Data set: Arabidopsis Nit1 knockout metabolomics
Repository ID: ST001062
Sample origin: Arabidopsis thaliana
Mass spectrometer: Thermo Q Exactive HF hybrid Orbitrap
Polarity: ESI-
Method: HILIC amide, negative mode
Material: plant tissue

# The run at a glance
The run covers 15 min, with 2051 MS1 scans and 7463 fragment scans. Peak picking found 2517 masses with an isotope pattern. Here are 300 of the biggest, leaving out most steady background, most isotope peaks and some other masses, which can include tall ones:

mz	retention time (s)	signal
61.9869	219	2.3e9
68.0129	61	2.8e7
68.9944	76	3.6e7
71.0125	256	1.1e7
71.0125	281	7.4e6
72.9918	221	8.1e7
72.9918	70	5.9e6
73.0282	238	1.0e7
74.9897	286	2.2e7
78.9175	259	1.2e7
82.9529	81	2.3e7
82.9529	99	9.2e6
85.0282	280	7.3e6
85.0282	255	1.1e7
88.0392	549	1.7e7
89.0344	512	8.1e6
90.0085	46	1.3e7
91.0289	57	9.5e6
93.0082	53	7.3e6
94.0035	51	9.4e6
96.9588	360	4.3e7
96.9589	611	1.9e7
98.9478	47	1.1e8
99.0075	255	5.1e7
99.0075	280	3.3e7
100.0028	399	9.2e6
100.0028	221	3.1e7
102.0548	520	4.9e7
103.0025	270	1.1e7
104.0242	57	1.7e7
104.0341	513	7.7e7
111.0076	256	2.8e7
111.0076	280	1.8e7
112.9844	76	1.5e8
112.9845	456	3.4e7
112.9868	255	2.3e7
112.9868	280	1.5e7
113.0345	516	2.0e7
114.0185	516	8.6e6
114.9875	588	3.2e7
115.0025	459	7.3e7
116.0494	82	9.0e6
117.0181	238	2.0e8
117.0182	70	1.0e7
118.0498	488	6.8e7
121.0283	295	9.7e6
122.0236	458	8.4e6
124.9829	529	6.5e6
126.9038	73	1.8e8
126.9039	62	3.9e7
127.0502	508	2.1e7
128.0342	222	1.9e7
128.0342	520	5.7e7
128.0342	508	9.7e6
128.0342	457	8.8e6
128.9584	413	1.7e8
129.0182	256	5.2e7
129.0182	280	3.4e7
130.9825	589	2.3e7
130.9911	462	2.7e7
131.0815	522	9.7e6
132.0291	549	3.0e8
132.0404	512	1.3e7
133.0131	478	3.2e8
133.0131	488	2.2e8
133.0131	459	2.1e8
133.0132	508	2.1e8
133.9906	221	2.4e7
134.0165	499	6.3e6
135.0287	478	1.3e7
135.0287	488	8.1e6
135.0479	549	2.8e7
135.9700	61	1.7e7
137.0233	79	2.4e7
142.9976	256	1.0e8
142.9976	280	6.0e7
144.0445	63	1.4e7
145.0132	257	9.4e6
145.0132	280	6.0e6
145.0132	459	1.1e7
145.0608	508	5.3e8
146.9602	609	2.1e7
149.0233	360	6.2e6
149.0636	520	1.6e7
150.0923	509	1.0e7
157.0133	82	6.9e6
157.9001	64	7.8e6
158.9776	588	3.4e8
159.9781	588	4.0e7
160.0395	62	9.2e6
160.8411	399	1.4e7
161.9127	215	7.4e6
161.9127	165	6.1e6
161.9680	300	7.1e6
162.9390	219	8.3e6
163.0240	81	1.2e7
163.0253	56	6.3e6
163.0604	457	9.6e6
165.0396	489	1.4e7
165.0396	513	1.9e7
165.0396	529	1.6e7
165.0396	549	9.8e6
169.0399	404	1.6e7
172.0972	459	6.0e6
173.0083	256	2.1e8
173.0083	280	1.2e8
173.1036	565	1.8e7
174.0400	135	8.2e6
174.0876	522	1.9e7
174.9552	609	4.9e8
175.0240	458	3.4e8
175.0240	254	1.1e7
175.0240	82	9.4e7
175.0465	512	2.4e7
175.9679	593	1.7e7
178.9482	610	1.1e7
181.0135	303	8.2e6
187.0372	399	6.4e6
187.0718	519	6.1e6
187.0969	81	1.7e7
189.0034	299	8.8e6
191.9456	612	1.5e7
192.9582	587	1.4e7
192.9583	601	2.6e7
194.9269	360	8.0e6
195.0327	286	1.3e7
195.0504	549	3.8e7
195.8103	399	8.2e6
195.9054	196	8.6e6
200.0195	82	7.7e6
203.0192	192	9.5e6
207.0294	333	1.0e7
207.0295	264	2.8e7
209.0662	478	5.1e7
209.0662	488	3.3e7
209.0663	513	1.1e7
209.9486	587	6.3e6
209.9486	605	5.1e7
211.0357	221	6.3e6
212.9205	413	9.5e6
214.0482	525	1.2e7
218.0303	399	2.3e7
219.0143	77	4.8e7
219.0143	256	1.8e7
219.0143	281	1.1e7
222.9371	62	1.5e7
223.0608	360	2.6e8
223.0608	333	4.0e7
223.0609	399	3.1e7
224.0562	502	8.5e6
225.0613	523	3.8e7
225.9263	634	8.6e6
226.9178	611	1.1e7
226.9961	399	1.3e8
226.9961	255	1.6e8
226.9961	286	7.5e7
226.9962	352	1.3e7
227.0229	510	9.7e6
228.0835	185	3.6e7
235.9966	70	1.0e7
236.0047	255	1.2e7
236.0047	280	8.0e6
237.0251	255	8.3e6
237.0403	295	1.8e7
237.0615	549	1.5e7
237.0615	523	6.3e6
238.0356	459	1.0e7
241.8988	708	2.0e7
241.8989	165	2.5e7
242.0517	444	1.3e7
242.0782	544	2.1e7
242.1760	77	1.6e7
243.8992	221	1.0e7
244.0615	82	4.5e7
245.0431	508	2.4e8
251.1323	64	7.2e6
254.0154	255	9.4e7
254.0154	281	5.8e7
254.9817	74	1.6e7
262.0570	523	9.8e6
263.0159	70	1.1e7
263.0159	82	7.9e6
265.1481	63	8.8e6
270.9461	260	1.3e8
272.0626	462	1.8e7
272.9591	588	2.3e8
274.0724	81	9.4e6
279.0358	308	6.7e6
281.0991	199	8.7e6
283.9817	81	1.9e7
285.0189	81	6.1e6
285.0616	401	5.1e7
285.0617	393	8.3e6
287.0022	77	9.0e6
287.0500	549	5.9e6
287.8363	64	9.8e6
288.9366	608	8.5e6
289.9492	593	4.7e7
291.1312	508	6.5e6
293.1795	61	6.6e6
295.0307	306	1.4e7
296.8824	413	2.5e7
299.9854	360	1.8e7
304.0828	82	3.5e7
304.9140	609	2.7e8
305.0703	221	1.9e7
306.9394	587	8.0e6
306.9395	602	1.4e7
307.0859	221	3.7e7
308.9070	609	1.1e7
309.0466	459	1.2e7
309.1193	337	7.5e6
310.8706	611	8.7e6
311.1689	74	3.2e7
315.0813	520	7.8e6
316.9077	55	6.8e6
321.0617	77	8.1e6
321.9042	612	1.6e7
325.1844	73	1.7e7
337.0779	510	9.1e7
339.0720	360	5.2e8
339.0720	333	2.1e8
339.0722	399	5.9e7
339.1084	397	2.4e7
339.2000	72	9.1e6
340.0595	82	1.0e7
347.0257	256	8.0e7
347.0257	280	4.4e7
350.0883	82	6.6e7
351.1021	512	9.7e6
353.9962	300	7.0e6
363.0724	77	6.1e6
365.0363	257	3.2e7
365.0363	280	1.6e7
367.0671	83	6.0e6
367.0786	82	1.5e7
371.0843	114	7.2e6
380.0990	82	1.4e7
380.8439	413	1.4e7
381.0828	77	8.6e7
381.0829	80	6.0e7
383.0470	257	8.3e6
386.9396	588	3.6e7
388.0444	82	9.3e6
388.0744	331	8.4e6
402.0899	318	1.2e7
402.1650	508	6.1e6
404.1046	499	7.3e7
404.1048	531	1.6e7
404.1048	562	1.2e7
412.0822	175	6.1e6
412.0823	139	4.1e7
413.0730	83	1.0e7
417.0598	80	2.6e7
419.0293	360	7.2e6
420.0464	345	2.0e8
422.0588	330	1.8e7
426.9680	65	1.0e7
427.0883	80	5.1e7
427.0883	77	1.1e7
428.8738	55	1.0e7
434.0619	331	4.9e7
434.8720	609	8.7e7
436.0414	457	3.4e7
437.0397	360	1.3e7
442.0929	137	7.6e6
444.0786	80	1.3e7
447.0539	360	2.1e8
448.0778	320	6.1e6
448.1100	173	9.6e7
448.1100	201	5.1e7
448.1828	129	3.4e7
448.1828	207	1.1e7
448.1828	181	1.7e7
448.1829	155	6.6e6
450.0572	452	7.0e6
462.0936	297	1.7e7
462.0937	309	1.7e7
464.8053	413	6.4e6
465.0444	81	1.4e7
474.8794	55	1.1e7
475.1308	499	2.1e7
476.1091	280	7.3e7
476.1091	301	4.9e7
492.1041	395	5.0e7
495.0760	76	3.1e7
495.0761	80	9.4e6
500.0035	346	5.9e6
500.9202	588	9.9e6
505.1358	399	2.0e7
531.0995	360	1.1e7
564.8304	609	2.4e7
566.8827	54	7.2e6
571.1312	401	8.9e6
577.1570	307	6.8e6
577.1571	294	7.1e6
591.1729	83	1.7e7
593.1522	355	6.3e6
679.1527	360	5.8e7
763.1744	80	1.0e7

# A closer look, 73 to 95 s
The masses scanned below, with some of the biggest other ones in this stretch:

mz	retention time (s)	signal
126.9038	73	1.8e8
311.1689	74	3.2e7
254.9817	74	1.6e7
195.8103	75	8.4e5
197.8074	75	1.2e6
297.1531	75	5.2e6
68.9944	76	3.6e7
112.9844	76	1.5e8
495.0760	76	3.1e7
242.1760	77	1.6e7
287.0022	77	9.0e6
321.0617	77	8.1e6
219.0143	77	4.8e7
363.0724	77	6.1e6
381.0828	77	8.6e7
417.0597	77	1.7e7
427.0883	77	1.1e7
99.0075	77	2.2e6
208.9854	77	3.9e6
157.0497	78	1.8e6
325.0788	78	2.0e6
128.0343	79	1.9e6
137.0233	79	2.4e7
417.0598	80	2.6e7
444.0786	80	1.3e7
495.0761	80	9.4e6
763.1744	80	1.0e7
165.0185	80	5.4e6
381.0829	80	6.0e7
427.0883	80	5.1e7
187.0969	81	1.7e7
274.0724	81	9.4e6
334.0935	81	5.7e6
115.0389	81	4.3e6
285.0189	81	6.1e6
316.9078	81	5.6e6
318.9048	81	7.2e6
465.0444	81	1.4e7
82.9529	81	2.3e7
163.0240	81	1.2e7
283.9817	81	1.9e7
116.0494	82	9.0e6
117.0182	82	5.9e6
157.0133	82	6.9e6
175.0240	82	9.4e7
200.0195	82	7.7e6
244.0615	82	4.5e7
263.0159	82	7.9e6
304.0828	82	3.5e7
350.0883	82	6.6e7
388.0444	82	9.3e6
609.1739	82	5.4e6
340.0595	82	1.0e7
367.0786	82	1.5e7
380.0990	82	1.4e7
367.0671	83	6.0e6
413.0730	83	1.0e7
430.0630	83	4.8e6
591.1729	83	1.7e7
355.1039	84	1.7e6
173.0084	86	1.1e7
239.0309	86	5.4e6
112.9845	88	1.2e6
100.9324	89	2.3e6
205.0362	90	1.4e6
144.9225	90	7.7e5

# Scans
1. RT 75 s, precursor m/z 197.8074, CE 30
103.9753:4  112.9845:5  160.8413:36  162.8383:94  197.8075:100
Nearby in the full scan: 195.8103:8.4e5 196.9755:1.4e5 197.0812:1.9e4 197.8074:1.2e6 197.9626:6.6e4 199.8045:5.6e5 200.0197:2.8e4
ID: Reads as inorganic or metal-containing ion. This scan alone may not settle the call.

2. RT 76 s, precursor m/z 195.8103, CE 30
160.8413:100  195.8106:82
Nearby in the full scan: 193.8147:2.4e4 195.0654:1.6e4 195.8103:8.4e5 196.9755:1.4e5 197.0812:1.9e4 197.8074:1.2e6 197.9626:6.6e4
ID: Reads as inorganic or metal-containing ion.

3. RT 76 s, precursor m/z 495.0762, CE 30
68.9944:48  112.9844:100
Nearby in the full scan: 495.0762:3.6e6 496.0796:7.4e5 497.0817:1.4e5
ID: C19H18F3O12-; most likely C17H18O10 as [M+CF3COO]-. No structure assigned. Another ion of the same compound would help confirm this.
Peak formulas, by exact mass: 68.9944 = CF3-; 112.9844 = C2F3O2-

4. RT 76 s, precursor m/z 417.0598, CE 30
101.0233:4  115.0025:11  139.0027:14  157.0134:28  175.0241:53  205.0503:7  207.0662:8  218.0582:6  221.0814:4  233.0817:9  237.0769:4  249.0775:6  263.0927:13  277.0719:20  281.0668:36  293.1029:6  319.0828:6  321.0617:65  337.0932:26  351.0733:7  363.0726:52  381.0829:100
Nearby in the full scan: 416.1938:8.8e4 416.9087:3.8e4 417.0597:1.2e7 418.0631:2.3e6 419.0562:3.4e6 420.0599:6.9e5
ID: Elutes with scan 3, and the two masses fit one molecule, C17H18O10, as [M+CF3COO]- there and [M+Cl]- here. That would make the ion C17H18ClO10-.

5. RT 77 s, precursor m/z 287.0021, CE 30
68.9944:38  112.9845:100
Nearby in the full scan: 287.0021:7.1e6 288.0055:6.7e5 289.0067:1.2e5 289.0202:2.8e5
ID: [M+CF3COO]- of C6H6O6; best candidate, uncertain: Dehydroascorbic acid, O=C1OC(C(O)CO)C(=O)C1=O. Another ion of the same compound would help confirm this.
Peak formulas, by exact mass: 68.9944 = CF3-; 112.9845 = C2F3O2-

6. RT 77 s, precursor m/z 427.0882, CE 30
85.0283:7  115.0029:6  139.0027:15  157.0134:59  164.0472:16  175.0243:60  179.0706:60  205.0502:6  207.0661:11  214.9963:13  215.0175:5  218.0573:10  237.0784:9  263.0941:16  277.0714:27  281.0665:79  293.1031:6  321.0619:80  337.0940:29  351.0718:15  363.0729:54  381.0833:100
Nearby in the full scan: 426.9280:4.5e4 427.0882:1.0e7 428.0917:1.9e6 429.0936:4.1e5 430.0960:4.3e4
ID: Comes out with scan 3, and the two masses fit one molecule, C17H18O10, as [M+CF3COO]- there and [M+HCOO]- here. That would make the ion C18H19O12-.

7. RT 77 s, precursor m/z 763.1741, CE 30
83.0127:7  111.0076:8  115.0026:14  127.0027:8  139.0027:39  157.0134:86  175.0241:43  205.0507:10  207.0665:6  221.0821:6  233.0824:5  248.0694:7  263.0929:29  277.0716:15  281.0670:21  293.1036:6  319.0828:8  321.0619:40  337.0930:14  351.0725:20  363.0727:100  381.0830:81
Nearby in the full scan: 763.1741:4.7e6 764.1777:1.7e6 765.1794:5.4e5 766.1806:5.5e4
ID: Tentative composition C34H35O20-.
Peak formulas, by exact mass: 83.0127 = C4H3O2-; 111.0076 = C5H3O3-; 115.0026 = C4H3O4-; 127.0027 = C5H3O4-; 157.0134 = C6H5O5-; 175.0241 = C6H7O6-; 319.0828 = C9H19O12-; 321.0619 = C8H17O13-; 337.0930 = C9H21O13-; 351.0725 = C9H19O14-; 363.0727 = C10H19O14-; 381.0830 = C10H21O15-

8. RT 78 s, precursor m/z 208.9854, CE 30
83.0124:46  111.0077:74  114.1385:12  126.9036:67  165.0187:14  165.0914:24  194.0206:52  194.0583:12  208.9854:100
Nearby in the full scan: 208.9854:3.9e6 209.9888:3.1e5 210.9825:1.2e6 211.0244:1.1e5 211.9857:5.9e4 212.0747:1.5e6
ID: Elutes with scan 5, and the two masses fit one molecule, C6H6O6, as [M+CF3COO]- there and [M+Cl]- here. That would make the ion C6H6ClO6-.

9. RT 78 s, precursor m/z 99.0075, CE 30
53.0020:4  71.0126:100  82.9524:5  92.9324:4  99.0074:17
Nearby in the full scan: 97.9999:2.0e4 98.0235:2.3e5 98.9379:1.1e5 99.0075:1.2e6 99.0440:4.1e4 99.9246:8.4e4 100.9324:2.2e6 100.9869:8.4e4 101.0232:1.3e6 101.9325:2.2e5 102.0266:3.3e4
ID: Neutral losses: CO to 71.0126. By mass alone: 71.0126 C3H3O2-. No confident formula. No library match.

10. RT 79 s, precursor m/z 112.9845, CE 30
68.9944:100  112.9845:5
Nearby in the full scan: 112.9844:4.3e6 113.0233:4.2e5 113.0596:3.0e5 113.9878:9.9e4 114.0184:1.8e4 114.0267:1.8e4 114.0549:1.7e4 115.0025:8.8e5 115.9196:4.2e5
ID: Likely Trifluoroacetic acid, O=C(O)C(F)(F)F (C2HF3O2, [M-H]-). Class: Carboxylic acids and derivatives.
Possible structures for C2HF3O2 [M-H]- (probability): Trifluoroacetic acid, O=C(O)C(F)(F)F 0.82; none of these 0.18
Peak formulas, by exact mass: 68.9944 = CF3-; 112.9845 = C2F3O2- (precursor)

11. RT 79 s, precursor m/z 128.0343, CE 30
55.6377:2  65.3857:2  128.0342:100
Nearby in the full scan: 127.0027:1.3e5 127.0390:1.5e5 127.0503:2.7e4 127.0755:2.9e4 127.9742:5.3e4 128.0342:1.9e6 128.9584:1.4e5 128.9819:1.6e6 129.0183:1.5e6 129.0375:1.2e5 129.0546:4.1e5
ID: Tentative composition C5H6NO3-. This scan alone may not settle the call.

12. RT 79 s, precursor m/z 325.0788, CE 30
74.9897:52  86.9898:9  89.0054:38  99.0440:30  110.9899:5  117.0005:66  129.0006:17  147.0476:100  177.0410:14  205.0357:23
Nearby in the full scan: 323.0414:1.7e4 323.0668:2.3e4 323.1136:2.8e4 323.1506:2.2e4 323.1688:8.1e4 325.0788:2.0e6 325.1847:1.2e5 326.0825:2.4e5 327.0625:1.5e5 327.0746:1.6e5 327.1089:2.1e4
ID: Candidate ion formulas, none certain: C13H17N4O2S2-, score 0.42; C12H21O6S2-, score 0.19. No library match.

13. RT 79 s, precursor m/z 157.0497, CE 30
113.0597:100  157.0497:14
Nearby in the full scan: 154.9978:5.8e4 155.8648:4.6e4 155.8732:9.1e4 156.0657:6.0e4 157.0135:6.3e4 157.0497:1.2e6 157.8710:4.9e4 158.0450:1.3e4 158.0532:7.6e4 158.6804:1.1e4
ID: Tentative composition C7H9O4-. Another ion of the same compound would help confirm this.
Peak formulas, by exact mass: 113.0597 = C6H9O2-; 157.0497 = C7H9O4- (precursor)

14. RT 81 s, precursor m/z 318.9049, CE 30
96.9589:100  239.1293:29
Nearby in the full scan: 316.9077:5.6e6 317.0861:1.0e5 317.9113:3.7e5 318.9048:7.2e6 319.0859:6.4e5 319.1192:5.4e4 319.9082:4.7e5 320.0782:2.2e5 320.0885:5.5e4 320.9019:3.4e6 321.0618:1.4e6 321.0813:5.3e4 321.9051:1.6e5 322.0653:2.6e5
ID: Reads as inorganic or metal-containing ion.

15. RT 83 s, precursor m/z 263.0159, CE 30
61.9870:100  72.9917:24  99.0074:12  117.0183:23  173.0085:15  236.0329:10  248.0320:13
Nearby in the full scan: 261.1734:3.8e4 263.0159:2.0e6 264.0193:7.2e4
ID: Tentative composition C7H7N2O9-.
Peak formulas, by exact mass: 72.9917 = C2HO3-; 99.0074 = C4H3O3-; 117.0183 = C4H5O4-; 173.0085 = C6H5O6-

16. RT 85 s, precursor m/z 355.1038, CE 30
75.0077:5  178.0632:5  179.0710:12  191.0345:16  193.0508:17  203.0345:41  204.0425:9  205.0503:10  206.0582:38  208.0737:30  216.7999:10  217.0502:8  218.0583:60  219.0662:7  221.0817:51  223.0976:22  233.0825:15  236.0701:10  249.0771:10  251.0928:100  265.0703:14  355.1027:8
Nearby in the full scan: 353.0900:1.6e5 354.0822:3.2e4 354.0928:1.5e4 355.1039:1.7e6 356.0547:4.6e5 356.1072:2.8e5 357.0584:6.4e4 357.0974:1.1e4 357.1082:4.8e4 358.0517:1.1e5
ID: Tentative composition C16H19O9-. Another ion of the same compound would help confirm this.

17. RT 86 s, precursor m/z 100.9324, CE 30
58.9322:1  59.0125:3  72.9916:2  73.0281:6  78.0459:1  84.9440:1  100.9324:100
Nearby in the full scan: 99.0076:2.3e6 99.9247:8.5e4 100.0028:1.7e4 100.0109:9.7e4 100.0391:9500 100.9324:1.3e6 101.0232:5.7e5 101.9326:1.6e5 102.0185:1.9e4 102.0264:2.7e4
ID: No confident formula. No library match.

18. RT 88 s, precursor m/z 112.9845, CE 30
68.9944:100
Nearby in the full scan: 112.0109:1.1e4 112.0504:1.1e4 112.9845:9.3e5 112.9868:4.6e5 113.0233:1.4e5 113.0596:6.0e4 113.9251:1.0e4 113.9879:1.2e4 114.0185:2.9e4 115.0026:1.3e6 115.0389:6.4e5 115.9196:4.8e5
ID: Likely Trifluoroacetic acid, O=C(O)C(F)(F)F (C2HF3O2, [M-H]-). Class: Carboxylic acids and derivatives. This scan alone may not settle the call.
Possible structures for C2HF3O2 [M-H]- (probability): Trifluoroacetic acid, O=C(O)C(F)(F)F 0.77; none of these 0.23
Peak formulas, by exact mass: 68.9944 = CF3-

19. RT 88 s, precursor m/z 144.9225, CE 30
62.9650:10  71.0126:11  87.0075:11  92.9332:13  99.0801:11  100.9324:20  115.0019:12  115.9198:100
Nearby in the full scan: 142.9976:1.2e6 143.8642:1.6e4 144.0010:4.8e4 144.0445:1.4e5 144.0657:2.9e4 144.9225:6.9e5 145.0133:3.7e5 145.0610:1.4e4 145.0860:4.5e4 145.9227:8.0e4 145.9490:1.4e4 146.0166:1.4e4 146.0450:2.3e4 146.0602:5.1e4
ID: Reads as inorganic or metal-containing ion.

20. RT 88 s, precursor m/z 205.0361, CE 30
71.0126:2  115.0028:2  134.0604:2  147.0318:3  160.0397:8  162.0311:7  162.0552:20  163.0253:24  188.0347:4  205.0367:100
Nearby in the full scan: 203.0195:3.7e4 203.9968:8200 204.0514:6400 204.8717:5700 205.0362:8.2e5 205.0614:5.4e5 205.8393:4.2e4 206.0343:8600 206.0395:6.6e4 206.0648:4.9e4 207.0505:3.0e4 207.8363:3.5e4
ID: Neutral losses: C2H2O to 163.0253. By mass alone: 115.0028 C4H3O4-, 71.0126 C3H3O2-. No confident formula. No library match.

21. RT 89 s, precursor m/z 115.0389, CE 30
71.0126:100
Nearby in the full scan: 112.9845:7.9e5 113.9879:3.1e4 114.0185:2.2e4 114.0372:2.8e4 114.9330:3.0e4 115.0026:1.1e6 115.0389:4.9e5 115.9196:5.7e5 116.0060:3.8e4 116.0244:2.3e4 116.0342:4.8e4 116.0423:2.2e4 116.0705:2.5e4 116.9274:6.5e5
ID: C5H7O3-; most likely C5H8O3 as [M-H]-. No structure assigned. This scan alone may not settle the call. The spectrum may be mixed.
Peak formulas, by exact mass: 71.0126 = C3H3O2-

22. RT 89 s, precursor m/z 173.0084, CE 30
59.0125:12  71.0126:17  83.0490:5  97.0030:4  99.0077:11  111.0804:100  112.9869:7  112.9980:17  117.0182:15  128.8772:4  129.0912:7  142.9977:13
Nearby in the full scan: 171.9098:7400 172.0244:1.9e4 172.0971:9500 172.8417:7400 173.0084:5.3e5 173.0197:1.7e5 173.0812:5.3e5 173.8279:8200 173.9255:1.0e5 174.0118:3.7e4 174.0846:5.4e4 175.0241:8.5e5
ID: The ion is C6H5O6-. The spectrum may be mixed.

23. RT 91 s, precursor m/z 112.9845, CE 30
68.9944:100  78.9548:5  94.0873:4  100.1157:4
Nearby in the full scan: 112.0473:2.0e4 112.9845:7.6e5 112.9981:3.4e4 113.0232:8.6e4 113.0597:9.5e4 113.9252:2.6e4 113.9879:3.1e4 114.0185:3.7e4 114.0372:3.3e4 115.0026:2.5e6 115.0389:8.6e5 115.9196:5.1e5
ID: Likely Trifluoroacetic acid, O=C(O)C(F)(F)F (C2HF3O2, [M-H]-). Class: Carboxylic acids and derivatives. This scan alone may not settle the call.
Possible structures for C2HF3O2 [M-H]- (probability): Trifluoroacetic acid, O=C(O)C(F)(F)F 0.77; none of these 0.23
Peak formulas, by exact mass: 68.9944 = CF3-

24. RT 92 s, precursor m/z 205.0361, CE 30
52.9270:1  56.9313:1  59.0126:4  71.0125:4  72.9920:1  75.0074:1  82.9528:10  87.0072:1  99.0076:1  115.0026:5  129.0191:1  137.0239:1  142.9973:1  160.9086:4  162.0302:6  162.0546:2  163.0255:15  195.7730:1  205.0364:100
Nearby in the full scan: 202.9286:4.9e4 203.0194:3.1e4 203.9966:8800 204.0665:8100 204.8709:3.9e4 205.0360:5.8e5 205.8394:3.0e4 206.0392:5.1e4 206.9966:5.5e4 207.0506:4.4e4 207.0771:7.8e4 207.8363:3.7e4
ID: By mass alone: 129.0191 C5H5O4-, 115.0026 C4H3O4-, 99.0076 C4H3O3-, 87.0072 C3H3O3-, 75.0074 C2H3O3-, 72.9920 C2HO3-, 71.0125 C3H3O2-, 59.0126 C2H3O2-. No confident formula. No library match.

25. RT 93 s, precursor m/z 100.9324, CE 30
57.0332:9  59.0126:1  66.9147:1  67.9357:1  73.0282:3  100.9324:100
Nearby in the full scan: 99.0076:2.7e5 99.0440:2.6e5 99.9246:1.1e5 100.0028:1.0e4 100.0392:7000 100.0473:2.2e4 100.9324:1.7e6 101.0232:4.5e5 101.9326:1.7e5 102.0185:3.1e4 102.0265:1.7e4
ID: No confident formula. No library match.

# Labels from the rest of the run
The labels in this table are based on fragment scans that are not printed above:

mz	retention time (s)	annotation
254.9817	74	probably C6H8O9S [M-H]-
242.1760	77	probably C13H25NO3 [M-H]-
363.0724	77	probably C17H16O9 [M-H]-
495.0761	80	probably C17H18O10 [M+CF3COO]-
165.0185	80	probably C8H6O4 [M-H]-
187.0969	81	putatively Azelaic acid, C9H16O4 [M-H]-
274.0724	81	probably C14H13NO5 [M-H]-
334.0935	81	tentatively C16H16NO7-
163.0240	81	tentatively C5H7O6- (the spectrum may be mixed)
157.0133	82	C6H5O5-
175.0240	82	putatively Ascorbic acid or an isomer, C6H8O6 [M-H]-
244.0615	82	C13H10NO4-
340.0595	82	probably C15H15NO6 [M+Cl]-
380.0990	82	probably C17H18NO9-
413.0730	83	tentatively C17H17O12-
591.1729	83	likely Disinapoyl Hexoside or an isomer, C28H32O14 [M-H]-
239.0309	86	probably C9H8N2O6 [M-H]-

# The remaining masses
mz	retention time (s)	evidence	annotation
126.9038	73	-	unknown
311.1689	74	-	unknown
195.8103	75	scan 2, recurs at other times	probably an inorganic or metal-containing ion (perhaps background, or a peak's tail)
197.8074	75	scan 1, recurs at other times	probably an inorganic or metal-containing ion (perhaps background, or a peak's tail)
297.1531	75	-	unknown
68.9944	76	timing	probably an in-source fragment of the molecule that gives 112.9844 (likely Trifluoroacetic acid), usually a lab contaminant
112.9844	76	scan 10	likely Trifluoroacetic acid, C2HF3O2 [M-H]-, usually a lab contaminant
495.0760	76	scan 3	probably C17H18O10 [M+CF3COO]-
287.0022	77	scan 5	tentatively Dehydroascorbic acid, C6H6O6 [M+CF3COO]-
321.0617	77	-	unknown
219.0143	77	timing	probably [M+HCOO]- of the molecule that gives 287.0022 (tentatively Dehydroascorbic acid)
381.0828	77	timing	probably [M-H]- of the molecule that gives 495.0760 (C17H18O10)
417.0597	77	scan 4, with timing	probably [M+Cl]- of the molecule that gives 495.0760 (C17H18O10)
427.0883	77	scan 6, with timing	probably [M+HCOO]- of the molecule that gives 495.0760 (C17H18O10)
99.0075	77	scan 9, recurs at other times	unknown (perhaps background, or a peak's tail)
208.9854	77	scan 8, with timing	probably [M+Cl]- of the molecule that gives 287.0022 (tentatively Dehydroascorbic acid)
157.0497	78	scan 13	tentatively C7H9O4-
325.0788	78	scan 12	unknown
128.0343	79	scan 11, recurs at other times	tentatively C5H6NO3- (perhaps background, or a peak's tail)
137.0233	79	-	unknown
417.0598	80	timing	probably [M+Cl]- of the molecule that gives 495.0761 (C17H18O10)
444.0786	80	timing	probably [M+NO3]- of the molecule that gives 495.0761 (C17H18O10)
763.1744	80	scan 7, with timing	probably [2M-H]- of the molecule that gives 495.0761 (C17H18O10)
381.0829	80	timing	probably [M-H]- of the molecule that gives 495.0761 (C17H18O10)
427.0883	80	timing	probably [M+HCOO]- of the molecule that gives 495.0761 (C17H18O10)
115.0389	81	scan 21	probably C5H8O3 [M-H]- (the spectrum may be mixed)
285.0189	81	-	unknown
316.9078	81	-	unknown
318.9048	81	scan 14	probably an inorganic or metal-containing ion
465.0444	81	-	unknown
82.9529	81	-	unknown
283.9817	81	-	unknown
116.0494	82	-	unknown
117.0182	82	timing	probably an in-source fragment of the molecule that gives 263.0159 (tentatively C7H7N2O9-)
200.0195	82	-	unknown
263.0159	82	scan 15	tentatively C7H7N2O9-
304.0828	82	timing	probably [M-H]- of the molecule that gives 340.0595 (C15H15NO6)
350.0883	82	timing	probably [M+HCOO]- of the molecule that gives 340.0595 (C15H15NO6)
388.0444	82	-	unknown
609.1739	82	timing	probably [2M-H]- of the molecule that gives 340.0595 (C15H15NO6)
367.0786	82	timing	probably [M+NO3]- of the molecule that gives 340.0595 (C15H15NO6)
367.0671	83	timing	probably [M-H]- of the molecule that gives 413.0730 (tentatively C16H16O10)
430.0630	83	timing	probably [M+NO3]- of the molecule that gives 413.0730 (tentatively C16H16O10)
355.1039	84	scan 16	tentatively C16H19O9-
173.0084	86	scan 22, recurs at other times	probably C6H5O6- (the spectrum may be mixed) (perhaps background, or a peak's tail)
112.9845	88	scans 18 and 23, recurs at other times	likely Trifluoroacetic acid, C2HF3O2 [M-H]-, usually a lab contaminant (perhaps background, or a peak's tail)
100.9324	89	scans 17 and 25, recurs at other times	unknown (perhaps background, or a peak's tail)
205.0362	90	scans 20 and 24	unknown
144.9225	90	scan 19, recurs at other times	probably an inorganic or metal-containing ion (perhaps background, or a peak's tail)

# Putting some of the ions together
- At 76 s, 2 masses probably come from one molecule, likely Trifluoroacetic acid (C2HF3O2), usually a lab contaminant: 112.9844 [M-H]- and 68.9944 fragment.
- At 76 s, 4 masses probably come from one molecule, C17H18O10: 495.0760 [M+CF3COO]-, 381.0828 [M-H]-, 427.0883 [M+HCOO]- and 417.0597 [M+Cl]-.
- At 77 s, 3 masses probably come from one molecule, tentatively Dehydroascorbic acid (C6H6O6): 287.0022 [M+CF3COO]-, 219.0143 [M+HCOO]- and 208.9854 [M+Cl]-.
- At 80 s, 6 masses probably come from one molecule, C17H18O10: 495.0761 [M+CF3COO]-, 381.0829 [M-H]-, 427.0883 [M+HCOO]-, 417.0598 [M+Cl]-, 444.0786 [M+NO3]- and 763.1744 [2M-H]-.
- At 82 s, 5 masses probably come from one molecule, C15H15NO6: 340.0595 [M+Cl]-, 304.0828 [M-H]-, 350.0883 [M+HCOO]-, 367.0786 [M+NO3]- and 609.1739 [2M-H]-.
- At 83 s, 3 masses probably come from one molecule, C16H16O10: 413.0730 [M+HCOO]-, 367.0671 [M-H]- and 430.0630 [M+NO3]-.